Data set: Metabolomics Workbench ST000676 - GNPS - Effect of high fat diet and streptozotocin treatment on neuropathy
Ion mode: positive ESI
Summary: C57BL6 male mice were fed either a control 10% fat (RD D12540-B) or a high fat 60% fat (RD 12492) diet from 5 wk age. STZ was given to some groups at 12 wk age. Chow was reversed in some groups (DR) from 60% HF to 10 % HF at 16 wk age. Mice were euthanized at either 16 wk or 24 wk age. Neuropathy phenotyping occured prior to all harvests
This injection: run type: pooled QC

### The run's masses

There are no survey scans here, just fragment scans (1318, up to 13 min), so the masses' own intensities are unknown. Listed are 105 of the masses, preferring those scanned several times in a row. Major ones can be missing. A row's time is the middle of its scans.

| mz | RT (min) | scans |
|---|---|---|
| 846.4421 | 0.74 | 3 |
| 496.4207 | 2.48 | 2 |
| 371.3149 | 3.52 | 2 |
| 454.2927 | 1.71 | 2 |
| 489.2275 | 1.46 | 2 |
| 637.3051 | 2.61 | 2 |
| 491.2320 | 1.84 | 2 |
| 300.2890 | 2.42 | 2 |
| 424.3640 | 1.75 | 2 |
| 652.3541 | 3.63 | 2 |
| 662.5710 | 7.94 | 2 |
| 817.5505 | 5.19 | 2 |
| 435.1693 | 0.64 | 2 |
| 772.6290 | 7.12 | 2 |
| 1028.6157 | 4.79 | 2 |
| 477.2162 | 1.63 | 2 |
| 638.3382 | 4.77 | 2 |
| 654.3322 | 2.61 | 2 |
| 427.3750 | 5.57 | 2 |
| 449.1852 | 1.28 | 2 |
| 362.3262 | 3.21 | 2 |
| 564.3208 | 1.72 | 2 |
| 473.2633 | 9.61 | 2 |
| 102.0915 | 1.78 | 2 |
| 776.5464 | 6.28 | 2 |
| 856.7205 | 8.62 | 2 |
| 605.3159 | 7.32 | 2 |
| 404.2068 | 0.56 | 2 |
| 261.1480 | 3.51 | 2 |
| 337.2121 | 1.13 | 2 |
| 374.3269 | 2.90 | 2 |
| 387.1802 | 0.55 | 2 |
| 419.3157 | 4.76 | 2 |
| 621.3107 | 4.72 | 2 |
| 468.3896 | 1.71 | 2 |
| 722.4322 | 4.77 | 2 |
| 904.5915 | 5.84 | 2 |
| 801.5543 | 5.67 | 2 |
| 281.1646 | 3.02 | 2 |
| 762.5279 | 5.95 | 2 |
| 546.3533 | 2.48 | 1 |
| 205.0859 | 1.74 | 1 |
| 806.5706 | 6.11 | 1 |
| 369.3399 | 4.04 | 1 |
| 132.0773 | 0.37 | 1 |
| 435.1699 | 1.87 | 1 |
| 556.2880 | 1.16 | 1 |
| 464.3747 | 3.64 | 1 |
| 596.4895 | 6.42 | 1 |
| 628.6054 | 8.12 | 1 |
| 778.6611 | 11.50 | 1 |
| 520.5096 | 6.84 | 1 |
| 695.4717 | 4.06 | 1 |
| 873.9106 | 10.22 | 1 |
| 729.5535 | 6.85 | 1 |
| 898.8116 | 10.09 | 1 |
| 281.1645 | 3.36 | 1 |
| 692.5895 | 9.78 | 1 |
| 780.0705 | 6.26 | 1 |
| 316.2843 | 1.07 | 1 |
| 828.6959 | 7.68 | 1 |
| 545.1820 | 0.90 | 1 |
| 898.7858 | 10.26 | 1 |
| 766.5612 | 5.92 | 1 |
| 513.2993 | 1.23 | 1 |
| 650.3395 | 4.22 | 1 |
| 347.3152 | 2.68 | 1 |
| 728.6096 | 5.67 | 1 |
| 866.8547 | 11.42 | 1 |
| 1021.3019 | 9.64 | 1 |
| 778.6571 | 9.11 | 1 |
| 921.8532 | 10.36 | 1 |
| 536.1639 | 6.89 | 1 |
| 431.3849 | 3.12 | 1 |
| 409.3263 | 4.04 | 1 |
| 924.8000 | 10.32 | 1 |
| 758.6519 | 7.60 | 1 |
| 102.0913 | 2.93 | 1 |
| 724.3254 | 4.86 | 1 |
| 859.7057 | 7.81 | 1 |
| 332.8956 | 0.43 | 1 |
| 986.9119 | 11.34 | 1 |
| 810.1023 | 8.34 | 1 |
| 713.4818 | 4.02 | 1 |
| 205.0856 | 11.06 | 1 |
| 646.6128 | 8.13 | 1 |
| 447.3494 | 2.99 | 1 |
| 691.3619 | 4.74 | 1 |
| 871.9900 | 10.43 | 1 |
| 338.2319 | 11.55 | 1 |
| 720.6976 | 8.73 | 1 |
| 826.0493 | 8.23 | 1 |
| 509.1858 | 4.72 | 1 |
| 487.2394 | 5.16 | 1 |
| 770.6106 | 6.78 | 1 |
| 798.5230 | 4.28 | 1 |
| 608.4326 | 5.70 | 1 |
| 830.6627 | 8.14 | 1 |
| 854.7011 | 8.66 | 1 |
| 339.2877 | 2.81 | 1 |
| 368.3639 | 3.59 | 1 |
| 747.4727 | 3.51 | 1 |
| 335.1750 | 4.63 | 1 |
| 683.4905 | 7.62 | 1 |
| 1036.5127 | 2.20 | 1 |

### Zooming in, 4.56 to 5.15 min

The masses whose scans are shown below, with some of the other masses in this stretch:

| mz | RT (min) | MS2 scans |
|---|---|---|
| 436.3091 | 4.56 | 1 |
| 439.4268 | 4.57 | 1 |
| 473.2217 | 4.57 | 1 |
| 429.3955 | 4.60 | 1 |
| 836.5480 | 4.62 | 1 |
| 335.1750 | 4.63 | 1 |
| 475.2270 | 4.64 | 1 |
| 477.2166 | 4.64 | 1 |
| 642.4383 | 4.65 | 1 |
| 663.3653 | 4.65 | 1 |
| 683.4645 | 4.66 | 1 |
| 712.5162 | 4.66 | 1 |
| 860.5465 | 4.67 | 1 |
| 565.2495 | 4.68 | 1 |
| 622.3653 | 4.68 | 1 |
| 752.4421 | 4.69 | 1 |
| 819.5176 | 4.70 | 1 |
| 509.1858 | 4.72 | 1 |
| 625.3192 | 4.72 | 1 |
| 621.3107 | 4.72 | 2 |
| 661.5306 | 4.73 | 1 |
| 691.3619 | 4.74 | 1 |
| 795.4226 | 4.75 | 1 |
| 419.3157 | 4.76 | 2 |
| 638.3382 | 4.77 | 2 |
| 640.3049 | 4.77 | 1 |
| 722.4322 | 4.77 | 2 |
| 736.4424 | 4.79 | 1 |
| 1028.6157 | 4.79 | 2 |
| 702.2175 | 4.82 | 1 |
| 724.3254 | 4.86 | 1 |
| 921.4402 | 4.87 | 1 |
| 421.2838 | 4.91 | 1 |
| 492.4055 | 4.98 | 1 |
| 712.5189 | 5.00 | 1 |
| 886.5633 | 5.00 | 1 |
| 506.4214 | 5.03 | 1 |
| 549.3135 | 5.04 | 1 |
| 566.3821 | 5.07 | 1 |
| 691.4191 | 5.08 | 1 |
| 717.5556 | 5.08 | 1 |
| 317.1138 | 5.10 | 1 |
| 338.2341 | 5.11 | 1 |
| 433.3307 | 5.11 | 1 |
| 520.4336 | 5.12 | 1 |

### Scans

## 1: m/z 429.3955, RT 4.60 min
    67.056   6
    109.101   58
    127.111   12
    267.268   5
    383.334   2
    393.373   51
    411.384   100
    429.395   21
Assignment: Likely formula C26H52O4 ([M+H]+, ion C26H53O4+). (p = 1.00). Class: Fatty Acyls.
Peak formulas, by exact mass:
429.395: precursor
411.384: C26H51O3+ loss of H2O
393.373: C26H49O2+ loss of 2 H2O
267.268: C18H35O+
127.111: C8H15O+
109.101: C8H13+

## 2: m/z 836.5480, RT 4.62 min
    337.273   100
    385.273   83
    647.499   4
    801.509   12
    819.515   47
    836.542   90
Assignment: Likely formula C46H75O10P ([M+NH4]+, ion C46H79NO10P+). (p = 0.99).
Peak formulas, by exact mass:
836.542: precursor
819.515: C46H76O10P+ loss of NH3
801.509: C46H74O9P+ loss of H2O + NH3
385.273: C25H37O3+
337.273: C21H37O3+

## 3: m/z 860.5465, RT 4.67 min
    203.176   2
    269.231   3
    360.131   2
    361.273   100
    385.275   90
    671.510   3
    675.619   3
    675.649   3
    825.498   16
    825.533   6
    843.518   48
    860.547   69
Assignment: The ion is C48H79NO10P+. (p = 1.00). Class: Glycerophospholipids.
Peak formulas, by exact mass:
860.547: precursor
843.518: C48H76O10P+ loss of NH3
361.273: C23H37O3+

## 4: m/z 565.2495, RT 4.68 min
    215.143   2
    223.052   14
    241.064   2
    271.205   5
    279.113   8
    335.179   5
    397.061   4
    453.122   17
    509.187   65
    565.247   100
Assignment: Ion formula probably C29H43O7P2+. (p = 0.58).
Peak formulas, by exact mass:
565.247: precursor
509.187: C25H35O7P2+ loss of C4H8
453.122: C21H27O7P2+
397.061: C17H19O7P2+
335.179: C26H23+
271.205: C19H27O+
223.052: C11H12O3P+

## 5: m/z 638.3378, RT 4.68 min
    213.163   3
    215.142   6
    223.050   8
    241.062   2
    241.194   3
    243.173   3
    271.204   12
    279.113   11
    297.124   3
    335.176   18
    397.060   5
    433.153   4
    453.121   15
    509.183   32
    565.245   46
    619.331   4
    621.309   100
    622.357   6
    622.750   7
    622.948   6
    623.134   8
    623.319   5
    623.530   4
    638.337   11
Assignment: Ion formula probably C33H54NO7P2+. (p = 0.59).
Possible structures for C33H50O7P2 [M+NH4]+ (probability):
CC(C)(C)c1ccc(OP2OCC3(CO2)COP(=O)(Oc2ccc(C(C)(C)C)cc2C(C)(C)C)OC3)c(C(C)(C)C)c1 (39%)
other (61%)
Peak formulas, by exact mass:
638.337: precursor
621.309: C33H51O7P2+ loss of NH3
565.245: C29H43O7P2+ loss of C4H11N
509.183: C25H35O7P2+
453.121: C21H27O7P2+
397.060: C17H19O7P2+
271.204: C19H27O+
215.142: C15H19O+

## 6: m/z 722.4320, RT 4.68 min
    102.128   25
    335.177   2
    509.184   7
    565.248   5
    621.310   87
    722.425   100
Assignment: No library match. Candidate ion formulas, none certain: C35H64NO14+ 0.39. Small ions: 102.128 C6H16N+.

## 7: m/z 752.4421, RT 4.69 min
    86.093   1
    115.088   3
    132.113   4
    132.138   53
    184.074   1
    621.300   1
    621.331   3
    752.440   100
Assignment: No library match. No confident formula. Small ions: 132.138 C7H18NO+, 132.113 C5H14N3O+.

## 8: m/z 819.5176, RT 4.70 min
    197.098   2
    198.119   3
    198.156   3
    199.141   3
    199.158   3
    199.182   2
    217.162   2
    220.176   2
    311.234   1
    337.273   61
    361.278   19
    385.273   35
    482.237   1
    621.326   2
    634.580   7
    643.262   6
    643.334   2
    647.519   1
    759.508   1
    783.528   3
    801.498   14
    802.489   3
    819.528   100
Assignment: Appears at about the same time as scan 2, and together they fit one molecule, C46H75O10P, as [M+NH4]+ there and [M+H]+ here. So this ion is probably C46H76O10P+.
Peak formulas, by exact mass:
385.273: C25H37O3+
337.273: C21H37O3+

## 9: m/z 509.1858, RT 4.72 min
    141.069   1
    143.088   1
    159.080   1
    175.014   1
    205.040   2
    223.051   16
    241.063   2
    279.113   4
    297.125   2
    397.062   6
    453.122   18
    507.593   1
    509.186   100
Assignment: Reads as metal adduct ion. (p = 0.66)

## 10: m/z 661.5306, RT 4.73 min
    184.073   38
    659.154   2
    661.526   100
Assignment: Likely formula C36H73N2O6P ([M+H]+, ion C36H74N2O6P+). This scan alone may not settle the call. (p = 0.78).
Peak formulas, by exact mass:
661.526: precursor
184.073: C5H15NO4P+

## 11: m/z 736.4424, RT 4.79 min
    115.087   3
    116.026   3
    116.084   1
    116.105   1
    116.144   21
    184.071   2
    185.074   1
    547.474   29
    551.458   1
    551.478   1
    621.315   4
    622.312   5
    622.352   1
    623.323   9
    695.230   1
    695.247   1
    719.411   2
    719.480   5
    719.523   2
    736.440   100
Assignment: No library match. No confident formula. Small ions: 116.144 C7H18N+, 115.087 C5H11N2O+.

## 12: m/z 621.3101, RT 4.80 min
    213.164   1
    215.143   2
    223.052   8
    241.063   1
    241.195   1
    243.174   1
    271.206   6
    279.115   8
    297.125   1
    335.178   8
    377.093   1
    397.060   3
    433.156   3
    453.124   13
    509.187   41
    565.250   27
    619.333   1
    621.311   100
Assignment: Likely formula C33H50O7P2 ([M+H]+, ion C33H51O7P2+). (p = 0.95).
Peak formulas, by exact mass:
621.311: precursor
565.250: C29H43O7P2+ loss of C4H8
509.187: C25H35O7P2+
453.124: C21H27O7P2+
397.060: C17H19O7P2+
271.206: C19H27O+
223.052: C11H12O3P+
215.143: C15H19O+

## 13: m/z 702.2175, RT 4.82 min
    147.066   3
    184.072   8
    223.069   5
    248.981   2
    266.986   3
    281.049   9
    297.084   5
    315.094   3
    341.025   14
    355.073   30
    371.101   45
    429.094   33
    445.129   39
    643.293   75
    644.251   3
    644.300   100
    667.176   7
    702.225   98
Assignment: Reads as siloxane background ion. This scan alone may not settle the call. (p = 0.90)

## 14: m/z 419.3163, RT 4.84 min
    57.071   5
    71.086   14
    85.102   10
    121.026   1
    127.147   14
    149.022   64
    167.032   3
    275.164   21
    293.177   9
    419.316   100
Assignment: [M+H]+ of C26H42O4; probably Diisononyl phthalate, CC(C)CCCCCCOC(=O)c1ccccc1C(=O)OCCCCCCC(C)C or a near isomer. (p = 0.76). Class: Benzene and substituted derivatives.
Peak formulas, by exact mass:
419.316: precursor
275.164: C17H23O3+
149.022: C8H5O3+
127.147: C9H19+
71.086: C5H11+

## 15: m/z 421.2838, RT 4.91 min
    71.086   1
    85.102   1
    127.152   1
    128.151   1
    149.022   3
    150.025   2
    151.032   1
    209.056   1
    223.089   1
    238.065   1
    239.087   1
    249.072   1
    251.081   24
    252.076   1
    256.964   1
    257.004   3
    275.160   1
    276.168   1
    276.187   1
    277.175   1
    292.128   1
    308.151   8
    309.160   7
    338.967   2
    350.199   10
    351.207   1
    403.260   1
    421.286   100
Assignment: Likely formula C27H36N2O2 ([M+H]+, ion C27H37N2O2+). (p = 0.79).
Possible structures for C27H36N2O2 [M+H]+ (probability):
CCCCCCCCNc1ccc(NCCCCC)c2c1C(=O)c1ccccc1C2=O (in silico) (7%)
1-(2-ethylhexylamino)-4-(pentylamino)anthracene-9,10-dione, CCCCCNc1ccc(NCC(CC)CCCC)c2c1C(=O)c1ccccc1C2=O (3%)
other (90%)
Peak formulas, by exact mass:
421.286: precursor
350.199: C22H26N2O2+•
309.160: C19H21N2O2+
308.151: C19H20N2O2+•
251.081: C15H11N2O2+

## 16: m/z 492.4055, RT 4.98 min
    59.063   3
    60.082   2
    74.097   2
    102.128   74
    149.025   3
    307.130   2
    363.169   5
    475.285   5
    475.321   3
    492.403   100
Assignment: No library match. Candidate ion formulas, none certain: C30H54NO4+ 0.33. Small ions: 102.128 C6H16N+.

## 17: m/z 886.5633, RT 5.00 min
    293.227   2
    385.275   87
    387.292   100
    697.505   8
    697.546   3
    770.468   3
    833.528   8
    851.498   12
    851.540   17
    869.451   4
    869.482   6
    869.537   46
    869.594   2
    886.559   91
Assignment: The ion is C50H81NO10P+. (p = 0.99). Class: Glycerophospholipids.
Peak formulas, by exact mass:
886.559: precursor
851.540: C50H78NO8P+•
833.528: C47H78O10P+ loss of C3H3N
387.292: C28H37N+•

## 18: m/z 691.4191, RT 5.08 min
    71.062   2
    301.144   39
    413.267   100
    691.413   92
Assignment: Ion formula probably C40H60NaO8+. This scan alone may not settle the call. (p = 0.75).
Peak formulas, by exact mass:
691.413: precursor
301.144: C18H21O4+

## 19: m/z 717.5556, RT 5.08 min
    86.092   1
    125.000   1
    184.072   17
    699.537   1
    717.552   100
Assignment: Probably SM 34:2;O3, C39H77N2O7P, as [M+H]+. (p = 0.85).
Peak formulas, by exact mass:
717.552: precursor
184.072: C5H15NO4P+
125.000: C2H6O4P+

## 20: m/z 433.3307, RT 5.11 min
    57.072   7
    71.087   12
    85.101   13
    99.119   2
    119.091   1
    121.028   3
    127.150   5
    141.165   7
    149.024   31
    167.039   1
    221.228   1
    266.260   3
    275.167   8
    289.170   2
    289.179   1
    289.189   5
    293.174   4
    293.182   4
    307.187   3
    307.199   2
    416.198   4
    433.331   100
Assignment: The ion is C27H45O4+. This scan alone may not settle the call.

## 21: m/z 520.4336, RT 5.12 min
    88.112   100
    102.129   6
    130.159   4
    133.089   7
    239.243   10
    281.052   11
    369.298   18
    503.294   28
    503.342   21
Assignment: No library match. Candidate ion formulas, none certain: C32H58NO4+ 0.11. Small ions: 88.112 C5H14N+.

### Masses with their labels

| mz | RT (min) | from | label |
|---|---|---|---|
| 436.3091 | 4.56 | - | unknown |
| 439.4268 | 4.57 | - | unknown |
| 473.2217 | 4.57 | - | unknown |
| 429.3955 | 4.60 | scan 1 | probably C26H52O4 [M+H]+ |
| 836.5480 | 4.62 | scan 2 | probably C46H75O10P [M+NH4]+ |
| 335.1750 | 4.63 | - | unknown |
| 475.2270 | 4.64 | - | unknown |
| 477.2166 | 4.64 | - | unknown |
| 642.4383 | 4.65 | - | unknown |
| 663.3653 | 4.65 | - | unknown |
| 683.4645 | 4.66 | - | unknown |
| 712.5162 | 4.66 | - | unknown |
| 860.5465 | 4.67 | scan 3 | C48H79NO10P+ |
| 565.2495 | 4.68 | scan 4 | tentatively C29H43O7P2+ |
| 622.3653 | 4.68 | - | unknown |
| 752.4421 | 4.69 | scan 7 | unknown |
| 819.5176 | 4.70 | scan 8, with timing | probably [M+H]+ of the molecule that gives 836.5480 (C46H75O10P) |
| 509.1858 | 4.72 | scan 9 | probably a metal adduct ion |
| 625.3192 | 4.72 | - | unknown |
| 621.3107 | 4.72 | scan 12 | probably C33H50O7P2 [M+H]+ |
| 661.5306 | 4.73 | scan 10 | probably C36H73N2O6P [M+H]+ |
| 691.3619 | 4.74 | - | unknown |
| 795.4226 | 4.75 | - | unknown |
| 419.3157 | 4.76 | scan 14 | likely Diisononyl phthalate or an isomer, C26H42O4 [M+H]+, usually a lab contaminant |
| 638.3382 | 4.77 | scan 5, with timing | probably [M+NH4]+ of the molecule that gives 621.3107 (C33H50O7P2) |
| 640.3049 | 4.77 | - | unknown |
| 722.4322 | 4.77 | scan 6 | unknown |
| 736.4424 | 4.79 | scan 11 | unknown |
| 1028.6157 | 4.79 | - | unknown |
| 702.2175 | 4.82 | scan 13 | probably a siloxane background ion |
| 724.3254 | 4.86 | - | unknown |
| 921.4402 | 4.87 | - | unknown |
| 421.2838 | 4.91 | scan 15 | probably C27H36N2O2 [M+H]+ |
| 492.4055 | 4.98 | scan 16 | unknown |
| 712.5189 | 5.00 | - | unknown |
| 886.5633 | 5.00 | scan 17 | C50H81NO10P+ |
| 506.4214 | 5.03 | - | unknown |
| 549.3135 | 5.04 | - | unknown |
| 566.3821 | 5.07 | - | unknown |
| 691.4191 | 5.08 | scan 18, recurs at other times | tentatively C40H60NaO8+ (perhaps background, or a peak's tail) |
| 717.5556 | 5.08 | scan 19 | likely SM 34:2;O3, C39H77N2O7P [M+H]+ |
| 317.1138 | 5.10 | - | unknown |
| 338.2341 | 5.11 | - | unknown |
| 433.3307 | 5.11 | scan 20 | probably C27H45O4+ |
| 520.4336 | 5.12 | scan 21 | unknown |

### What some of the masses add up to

- At 4.62 min, 2 masses probably come from one molecule, C46H75O10P: 836.5480 [M+NH4]+ and 819.5176 [M+H]+.
- At 4.72 min, 2 masses probably come from one molecule, C33H50O7P2: 621.3107 [M+H]+ and 638.3382 [M+NH4]+.